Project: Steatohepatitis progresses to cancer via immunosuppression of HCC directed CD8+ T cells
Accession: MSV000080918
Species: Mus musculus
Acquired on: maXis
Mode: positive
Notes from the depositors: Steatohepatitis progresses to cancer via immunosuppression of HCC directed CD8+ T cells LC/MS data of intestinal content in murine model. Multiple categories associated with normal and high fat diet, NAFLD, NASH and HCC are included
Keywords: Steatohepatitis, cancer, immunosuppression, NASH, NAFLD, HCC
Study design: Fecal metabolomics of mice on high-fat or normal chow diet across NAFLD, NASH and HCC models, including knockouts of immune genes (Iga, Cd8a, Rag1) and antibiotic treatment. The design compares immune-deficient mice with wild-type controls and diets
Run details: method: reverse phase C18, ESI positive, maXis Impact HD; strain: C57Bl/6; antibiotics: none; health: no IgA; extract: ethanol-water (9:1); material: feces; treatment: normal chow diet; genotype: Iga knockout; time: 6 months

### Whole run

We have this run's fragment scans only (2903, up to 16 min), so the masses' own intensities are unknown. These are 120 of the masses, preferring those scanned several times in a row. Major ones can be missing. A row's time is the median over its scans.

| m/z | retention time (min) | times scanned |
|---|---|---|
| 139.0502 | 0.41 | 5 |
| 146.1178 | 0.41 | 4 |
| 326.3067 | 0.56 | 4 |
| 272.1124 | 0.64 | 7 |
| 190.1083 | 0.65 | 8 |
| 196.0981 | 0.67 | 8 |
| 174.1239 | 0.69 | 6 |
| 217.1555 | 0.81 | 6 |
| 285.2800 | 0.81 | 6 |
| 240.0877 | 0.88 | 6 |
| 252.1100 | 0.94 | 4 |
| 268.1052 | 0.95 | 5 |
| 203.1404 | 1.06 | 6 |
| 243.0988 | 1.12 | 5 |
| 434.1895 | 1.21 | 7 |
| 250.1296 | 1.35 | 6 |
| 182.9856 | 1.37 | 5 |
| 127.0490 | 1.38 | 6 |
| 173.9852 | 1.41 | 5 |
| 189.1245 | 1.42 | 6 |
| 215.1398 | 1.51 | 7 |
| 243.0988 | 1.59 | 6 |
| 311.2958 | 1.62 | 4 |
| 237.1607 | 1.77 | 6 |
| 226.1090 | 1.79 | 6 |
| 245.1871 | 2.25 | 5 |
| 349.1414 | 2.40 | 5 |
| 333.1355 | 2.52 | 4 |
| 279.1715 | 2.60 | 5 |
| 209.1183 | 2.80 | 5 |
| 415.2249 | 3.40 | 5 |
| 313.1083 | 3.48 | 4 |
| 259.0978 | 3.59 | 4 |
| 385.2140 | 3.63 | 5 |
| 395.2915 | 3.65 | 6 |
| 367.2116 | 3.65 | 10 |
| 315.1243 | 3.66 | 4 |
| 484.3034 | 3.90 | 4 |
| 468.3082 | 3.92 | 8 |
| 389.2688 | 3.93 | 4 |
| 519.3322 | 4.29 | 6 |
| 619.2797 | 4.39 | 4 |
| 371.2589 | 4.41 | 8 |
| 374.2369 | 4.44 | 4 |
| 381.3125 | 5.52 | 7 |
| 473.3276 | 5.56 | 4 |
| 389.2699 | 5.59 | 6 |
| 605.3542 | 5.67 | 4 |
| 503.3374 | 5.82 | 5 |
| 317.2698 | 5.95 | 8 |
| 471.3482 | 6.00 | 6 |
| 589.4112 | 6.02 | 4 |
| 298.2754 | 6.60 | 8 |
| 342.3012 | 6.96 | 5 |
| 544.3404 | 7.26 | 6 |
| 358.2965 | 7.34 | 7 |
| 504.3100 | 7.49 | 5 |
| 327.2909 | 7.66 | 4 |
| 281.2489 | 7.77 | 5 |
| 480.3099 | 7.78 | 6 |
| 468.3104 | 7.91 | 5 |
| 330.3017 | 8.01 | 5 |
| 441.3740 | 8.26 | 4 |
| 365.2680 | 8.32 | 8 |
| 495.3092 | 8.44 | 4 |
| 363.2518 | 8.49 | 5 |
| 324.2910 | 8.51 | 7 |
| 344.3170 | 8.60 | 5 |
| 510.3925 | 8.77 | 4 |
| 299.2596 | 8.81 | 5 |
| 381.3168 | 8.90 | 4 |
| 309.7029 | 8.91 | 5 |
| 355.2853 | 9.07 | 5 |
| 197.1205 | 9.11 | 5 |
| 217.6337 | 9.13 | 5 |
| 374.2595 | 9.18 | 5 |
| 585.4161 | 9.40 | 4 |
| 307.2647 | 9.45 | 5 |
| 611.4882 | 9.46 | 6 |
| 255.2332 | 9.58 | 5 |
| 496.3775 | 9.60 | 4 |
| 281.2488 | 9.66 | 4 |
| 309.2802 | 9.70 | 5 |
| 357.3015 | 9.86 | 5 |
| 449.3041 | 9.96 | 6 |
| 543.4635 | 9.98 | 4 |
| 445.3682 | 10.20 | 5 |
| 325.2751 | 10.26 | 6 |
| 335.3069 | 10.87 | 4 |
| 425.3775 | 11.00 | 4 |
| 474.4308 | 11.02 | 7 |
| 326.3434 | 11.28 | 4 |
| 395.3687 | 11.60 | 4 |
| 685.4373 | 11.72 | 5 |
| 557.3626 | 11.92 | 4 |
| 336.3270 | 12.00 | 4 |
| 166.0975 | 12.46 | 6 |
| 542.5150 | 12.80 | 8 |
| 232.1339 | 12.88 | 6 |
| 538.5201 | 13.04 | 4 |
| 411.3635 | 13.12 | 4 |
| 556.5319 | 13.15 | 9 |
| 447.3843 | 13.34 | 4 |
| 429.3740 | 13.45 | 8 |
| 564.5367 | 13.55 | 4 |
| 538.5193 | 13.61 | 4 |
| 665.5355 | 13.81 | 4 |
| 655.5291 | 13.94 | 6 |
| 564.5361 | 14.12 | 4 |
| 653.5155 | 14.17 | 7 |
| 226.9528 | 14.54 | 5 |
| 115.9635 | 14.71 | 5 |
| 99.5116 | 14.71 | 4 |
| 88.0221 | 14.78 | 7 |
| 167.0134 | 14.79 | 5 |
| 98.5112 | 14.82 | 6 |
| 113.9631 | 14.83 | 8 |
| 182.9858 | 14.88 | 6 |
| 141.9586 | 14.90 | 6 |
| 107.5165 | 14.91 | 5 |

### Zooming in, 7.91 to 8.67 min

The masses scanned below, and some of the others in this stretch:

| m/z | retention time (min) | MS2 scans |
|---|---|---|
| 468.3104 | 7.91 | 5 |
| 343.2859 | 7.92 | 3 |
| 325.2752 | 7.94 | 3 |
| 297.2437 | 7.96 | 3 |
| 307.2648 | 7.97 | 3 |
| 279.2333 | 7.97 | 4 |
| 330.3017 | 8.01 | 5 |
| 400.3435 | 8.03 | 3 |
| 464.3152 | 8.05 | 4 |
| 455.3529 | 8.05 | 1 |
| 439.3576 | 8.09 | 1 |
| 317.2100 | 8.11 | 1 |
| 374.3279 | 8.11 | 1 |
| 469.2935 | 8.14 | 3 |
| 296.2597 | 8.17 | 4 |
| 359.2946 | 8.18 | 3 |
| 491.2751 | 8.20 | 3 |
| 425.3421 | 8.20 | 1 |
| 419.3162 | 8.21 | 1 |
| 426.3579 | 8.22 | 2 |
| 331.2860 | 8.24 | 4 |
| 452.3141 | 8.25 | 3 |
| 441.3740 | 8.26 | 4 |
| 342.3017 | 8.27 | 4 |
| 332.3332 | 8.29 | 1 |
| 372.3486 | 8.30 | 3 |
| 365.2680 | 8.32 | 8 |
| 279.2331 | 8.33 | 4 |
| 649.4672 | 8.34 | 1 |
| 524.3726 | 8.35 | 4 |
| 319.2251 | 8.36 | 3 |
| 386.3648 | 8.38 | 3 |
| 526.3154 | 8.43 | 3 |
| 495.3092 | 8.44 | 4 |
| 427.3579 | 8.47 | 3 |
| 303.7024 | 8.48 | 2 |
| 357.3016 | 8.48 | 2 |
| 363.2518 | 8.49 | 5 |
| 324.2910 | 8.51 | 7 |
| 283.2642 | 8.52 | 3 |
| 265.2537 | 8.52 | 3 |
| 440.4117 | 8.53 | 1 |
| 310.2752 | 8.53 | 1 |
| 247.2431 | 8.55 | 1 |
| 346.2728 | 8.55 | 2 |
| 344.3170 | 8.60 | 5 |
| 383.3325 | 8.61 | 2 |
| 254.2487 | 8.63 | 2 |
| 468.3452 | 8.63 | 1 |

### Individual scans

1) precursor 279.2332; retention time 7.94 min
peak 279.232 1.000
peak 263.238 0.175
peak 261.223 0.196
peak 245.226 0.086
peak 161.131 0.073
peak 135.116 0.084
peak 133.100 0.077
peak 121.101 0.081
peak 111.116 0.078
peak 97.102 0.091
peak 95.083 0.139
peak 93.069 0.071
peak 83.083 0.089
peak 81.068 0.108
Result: Ion formula C18H31O2+; adduct and structure open. A better scan would help confirm this.

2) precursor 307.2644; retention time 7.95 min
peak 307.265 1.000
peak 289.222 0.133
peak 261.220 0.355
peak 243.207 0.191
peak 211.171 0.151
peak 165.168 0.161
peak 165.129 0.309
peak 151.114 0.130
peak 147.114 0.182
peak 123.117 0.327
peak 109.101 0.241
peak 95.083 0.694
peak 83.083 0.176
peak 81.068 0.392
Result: Neutral losses: C2H6O to 261.220. By mass alone: 123.117 C9H15+, 109.101 C8H13+.

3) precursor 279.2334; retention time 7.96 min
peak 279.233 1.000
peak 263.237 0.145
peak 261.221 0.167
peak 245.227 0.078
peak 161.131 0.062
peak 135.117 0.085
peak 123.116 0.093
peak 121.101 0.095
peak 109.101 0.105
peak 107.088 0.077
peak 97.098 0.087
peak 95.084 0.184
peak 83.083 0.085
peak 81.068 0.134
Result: Neutral losses: H2O to 261.221. By mass alone: 121.101 C9H13+.

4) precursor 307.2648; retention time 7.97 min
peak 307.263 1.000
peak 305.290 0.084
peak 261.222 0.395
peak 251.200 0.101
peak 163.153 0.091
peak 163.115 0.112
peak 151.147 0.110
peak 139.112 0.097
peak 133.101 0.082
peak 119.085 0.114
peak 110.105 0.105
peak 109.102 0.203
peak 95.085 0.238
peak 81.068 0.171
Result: Ion formula C20H35O2+; adduct and structure open.

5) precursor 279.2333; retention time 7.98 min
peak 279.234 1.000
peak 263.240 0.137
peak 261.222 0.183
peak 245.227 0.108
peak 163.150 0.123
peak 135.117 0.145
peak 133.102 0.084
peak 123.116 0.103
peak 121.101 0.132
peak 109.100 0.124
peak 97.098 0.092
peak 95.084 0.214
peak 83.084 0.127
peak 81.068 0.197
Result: Neutral losses: H2O to 261.222. By mass alone: 135.117 C10H15+, 121.101 C9H13+.

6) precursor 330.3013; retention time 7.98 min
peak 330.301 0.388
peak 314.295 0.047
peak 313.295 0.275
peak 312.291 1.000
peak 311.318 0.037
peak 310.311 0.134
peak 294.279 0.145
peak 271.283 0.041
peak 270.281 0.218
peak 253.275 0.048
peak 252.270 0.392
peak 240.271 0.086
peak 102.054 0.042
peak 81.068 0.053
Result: Ion formula C19H40NO3+; adduct and structure open. A better scan would help confirm this.

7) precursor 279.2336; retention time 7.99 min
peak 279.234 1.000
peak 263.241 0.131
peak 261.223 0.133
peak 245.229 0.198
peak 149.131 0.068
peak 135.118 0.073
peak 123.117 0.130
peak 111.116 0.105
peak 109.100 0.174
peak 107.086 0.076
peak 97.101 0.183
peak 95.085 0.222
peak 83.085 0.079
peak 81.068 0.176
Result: By mass alone: 123.117 C9H15+, 107.086 C8H11+, 97.101 C7H13+.

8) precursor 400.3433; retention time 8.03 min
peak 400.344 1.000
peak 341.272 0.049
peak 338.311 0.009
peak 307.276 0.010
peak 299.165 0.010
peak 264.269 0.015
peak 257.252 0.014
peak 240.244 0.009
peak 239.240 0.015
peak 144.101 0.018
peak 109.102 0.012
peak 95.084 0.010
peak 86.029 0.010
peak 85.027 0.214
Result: Ion formula C23H46NO4+; adduct and structure open. A better scan would help confirm this.

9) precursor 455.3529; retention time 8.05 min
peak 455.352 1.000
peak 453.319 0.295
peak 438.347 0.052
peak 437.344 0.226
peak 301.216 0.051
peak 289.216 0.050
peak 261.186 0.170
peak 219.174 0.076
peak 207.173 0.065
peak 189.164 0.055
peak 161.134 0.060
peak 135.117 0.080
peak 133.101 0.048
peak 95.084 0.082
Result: Best ion formula, uncertain: C30H47O3+. A better scan would help confirm this.

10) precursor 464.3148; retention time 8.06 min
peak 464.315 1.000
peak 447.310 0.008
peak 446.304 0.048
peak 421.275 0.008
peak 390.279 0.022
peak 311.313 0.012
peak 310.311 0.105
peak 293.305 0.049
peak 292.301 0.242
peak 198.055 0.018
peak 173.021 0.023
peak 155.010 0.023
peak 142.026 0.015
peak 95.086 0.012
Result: C23H47NO6P+; most likely C23H46NO6P as [M+H]+. No structure assigned.

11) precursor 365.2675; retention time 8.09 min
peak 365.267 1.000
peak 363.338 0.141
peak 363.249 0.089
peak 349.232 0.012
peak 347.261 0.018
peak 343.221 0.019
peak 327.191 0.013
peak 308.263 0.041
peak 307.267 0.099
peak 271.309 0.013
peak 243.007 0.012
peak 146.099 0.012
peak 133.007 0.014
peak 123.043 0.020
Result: Best ion formula, uncertain: C20H38NaO4+. This ion alone may not settle the call.

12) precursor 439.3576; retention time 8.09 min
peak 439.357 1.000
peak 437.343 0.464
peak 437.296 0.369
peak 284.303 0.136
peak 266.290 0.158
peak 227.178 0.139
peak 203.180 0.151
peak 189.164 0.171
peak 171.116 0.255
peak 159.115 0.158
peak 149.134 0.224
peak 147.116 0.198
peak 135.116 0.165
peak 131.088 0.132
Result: Ion formula C30H47O2+; adduct and structure open.

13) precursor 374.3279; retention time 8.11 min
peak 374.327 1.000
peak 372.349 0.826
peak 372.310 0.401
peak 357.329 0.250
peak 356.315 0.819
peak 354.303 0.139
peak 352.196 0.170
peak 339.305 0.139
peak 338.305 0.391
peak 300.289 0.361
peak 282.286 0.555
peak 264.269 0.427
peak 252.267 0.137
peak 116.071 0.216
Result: Best ion formula, uncertain: C21H44NO4+.

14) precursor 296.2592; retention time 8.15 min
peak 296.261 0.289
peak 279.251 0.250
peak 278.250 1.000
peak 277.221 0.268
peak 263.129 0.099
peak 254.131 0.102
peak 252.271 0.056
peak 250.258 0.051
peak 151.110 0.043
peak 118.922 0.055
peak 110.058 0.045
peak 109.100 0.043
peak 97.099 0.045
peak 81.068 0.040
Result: Ion formula C18H34NO2+; adduct and structure open. A better scan would help confirm this.

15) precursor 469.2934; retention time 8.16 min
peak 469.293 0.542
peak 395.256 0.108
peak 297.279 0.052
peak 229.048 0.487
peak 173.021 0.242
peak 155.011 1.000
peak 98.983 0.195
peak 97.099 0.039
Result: [M+H]+ of LPG O-16:1, C22H45O8P.
Peak assignments: 155.011: C3H8O5P+ | 173.021: C3H10O6P+ | 297.279: C19H37O2+ | 395.256: C19H40O6P+ loss of C3H6O2 | 469.293: C22H46O8P+ (precursor)

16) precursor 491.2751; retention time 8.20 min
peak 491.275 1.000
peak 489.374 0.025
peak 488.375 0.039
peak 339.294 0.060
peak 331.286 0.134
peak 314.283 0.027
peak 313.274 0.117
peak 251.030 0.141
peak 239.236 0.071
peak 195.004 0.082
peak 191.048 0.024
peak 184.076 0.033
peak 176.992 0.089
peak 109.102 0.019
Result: Appears at about the same time as scan 15, and together they fit one molecule, C22H45O8P, as [M+H]+ there and [M+Na]+ here. The ion is then C22H45NaO8P+.

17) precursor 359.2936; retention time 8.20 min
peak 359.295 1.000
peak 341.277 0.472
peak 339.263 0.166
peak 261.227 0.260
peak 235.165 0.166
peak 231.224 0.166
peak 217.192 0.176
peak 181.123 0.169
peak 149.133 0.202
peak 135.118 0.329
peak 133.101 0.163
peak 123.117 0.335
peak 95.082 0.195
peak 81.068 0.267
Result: By mass alone: 149.133 C11H17+, 133.101 C10H13+, 123.117 C9H15+.

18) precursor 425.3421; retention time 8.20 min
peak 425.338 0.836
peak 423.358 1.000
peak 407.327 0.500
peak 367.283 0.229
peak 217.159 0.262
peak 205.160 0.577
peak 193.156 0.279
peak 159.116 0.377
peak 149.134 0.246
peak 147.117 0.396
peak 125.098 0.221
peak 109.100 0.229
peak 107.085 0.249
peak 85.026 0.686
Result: Best ion formula, uncertain: C29H45O2+.

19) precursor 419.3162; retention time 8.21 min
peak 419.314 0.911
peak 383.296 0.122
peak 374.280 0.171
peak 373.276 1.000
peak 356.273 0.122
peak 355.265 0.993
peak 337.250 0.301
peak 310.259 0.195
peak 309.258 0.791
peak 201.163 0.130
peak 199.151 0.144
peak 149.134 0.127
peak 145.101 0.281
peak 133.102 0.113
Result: Ion formula C26H43O4+; adduct and structure open. A better scan would help confirm this.

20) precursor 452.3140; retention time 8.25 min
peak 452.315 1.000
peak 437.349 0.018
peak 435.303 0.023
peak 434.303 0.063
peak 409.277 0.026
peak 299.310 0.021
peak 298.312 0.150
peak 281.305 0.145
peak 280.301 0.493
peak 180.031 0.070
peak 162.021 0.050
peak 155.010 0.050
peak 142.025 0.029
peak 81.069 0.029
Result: Best ion formula, uncertain: C22H47NO6P+. A better scan would help confirm this.

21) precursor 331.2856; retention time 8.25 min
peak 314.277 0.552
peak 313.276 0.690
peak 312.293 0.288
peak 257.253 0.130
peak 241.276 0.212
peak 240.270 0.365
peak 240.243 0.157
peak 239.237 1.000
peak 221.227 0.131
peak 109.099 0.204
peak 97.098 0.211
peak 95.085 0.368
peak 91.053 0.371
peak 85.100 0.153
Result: C19H39O4+; most likely C19H38O4 as [M+H]+. No structure assigned.

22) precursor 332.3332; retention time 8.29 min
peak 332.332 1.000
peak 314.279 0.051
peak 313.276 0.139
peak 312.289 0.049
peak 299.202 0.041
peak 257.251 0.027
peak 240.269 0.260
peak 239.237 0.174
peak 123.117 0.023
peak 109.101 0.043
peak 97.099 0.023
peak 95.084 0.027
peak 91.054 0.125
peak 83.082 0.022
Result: Tentatively Benzyl-dimethyl-tetradecylammonium, CCCCCCCCCCCCCC[N+](C)(C)Cc1ccccc1 or a related isomer (C23H42N, [M]+).

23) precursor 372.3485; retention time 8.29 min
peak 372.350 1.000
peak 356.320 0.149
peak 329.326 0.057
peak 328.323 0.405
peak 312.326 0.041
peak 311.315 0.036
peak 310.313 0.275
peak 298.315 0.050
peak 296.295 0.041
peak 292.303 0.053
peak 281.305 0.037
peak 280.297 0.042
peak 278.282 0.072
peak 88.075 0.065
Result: Neutral losses: C2H4O2 to 312.326. By mass alone: 88.075 C4H10NO+.

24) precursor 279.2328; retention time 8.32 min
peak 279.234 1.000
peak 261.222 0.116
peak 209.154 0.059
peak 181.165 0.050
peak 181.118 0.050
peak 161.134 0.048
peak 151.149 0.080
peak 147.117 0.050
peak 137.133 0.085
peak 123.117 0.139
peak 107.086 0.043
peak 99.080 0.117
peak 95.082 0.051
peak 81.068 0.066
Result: Neutral losses: H2O to 261.222. Tentative formulas, best first: C18H31O2+, score 0.79. Assuming C18H31O2+: fragment formulas: 261.222 C18H29O+, 209.154 C13H21O2+, 147.117 C11H15+, 137.133 C10H17+, 123.117 C9H15+, 99.080 C6H11O+.

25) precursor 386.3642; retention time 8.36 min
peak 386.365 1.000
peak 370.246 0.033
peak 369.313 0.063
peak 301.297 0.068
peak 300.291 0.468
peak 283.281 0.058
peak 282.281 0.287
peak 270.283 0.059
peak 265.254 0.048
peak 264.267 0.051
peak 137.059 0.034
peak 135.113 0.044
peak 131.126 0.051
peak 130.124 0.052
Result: No annotation.

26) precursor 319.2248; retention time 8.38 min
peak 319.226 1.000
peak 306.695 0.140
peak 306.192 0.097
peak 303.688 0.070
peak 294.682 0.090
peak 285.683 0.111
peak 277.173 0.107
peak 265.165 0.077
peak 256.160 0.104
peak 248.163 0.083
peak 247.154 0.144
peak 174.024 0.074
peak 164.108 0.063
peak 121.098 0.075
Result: Not annotated.

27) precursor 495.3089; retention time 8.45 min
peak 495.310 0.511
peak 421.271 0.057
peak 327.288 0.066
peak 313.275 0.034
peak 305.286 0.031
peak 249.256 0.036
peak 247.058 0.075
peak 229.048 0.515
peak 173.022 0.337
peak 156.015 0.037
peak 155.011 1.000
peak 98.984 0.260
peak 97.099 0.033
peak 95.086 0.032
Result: Likely the lipid LPG O-18:2 (C24H47O8P, [M+H]+).
Peak assignments: 98.984: H4O4P+ | 155.011: C3H8O5P+ | 173.022: C3H10O6P+ | 247.058: C6H16O8P+ | 327.288: C20H39O3+ | 421.271: C21H42O6P+ loss of C3H6O2 | 495.310: C24H48O8P+ (precursor)

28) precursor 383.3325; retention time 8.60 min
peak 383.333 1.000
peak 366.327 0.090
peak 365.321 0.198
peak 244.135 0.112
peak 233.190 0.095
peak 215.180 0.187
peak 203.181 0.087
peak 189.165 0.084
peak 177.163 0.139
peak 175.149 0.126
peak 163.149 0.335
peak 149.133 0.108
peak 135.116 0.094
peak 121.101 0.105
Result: Neutral losses: H2O to 365.321. By mass alone: 135.116 C10H15+, 121.101 C9H13+.

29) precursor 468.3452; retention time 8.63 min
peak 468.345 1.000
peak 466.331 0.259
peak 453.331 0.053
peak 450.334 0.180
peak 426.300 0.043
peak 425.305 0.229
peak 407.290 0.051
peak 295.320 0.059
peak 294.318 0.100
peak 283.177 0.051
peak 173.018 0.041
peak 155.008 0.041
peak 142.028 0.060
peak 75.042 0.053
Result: Ion formula C23H51NO6P+; adduct and structure open. A better scan would help confirm this.

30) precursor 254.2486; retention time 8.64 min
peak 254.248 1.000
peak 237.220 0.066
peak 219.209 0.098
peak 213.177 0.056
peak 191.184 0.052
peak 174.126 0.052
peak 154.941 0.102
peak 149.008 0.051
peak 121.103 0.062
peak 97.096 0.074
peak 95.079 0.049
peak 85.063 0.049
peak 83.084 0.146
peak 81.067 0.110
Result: Best ion formula, uncertain: C16H32NO+.

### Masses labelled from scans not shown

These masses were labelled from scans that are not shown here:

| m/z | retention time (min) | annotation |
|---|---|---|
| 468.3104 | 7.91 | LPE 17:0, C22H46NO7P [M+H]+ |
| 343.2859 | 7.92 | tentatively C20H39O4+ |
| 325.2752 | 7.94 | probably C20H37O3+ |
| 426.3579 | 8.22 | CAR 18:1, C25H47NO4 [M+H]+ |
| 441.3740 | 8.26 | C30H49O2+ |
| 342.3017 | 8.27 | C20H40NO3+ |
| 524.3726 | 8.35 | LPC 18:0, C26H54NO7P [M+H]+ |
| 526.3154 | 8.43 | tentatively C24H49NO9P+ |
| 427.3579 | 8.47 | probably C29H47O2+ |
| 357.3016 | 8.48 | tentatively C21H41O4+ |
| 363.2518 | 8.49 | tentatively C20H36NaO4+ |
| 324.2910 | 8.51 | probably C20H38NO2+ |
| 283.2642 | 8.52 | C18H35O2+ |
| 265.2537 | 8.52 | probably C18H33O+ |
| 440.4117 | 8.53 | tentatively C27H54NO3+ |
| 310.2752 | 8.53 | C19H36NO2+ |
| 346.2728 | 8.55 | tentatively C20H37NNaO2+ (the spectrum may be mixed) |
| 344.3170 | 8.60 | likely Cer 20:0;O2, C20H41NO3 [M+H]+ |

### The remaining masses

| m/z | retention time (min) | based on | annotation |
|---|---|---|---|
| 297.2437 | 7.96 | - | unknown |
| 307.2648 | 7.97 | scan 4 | probably C20H35O2+ |
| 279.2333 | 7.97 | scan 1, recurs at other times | probably C18H31O2+ (perhaps background, or a peak's tail) |
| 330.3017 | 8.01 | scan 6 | probably C19H40NO3+ |
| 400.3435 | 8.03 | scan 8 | probably C23H46NO4+ |
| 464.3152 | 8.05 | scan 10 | probably C23H46NO6P [M+H]+ |
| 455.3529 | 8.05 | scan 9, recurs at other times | tentatively C30H47O3+ (perhaps background, or a peak's tail) |
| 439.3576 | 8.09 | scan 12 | probably C30H47O2+ |
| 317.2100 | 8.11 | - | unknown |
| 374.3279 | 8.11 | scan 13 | tentatively C21H44NO4+ |
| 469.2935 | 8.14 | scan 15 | LPG O-16:1, C22H45O8P [M+H]+ |
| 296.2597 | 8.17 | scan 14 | probably C18H34NO2+ |
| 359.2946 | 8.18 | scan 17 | unknown |
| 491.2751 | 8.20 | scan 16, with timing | probably [M+Na]+ of the molecule that gives 469.2935 (LPG O-16:1) |
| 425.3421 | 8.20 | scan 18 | tentatively C29H45O2+ |
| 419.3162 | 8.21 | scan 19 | probably C26H43O4+ |
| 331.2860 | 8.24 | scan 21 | probably C19H38O4 [M+H]+ |
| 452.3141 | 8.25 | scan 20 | tentatively C22H47NO6P+ |
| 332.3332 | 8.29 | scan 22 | tentatively Benzyl-dimethyl-tetradecylammonium or an isomer, C23H42N [M]+, usually a lab contaminant |
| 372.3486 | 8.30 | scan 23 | unknown |
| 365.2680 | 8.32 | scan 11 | tentatively C20H38NaO4+ |
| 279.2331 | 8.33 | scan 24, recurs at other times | unknown (perhaps background, or a peak's tail) |
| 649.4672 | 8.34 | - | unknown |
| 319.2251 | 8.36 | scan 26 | unknown |
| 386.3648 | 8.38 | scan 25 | unknown |
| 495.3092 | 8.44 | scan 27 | likely LPG O-18:2, C24H47O8P [M+H]+ |
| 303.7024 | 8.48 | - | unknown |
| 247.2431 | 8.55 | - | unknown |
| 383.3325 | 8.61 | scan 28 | unknown |
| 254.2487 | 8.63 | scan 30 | tentatively C16H32NO+ |
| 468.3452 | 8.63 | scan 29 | probably C23H51NO6P+ |

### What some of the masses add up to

- At 8.14 min, 2 masses probably come from one molecule, LPG O-16:1 (C22H45O8P): 469.2935 [M+H]+ and 491.2751 [M+Na]+.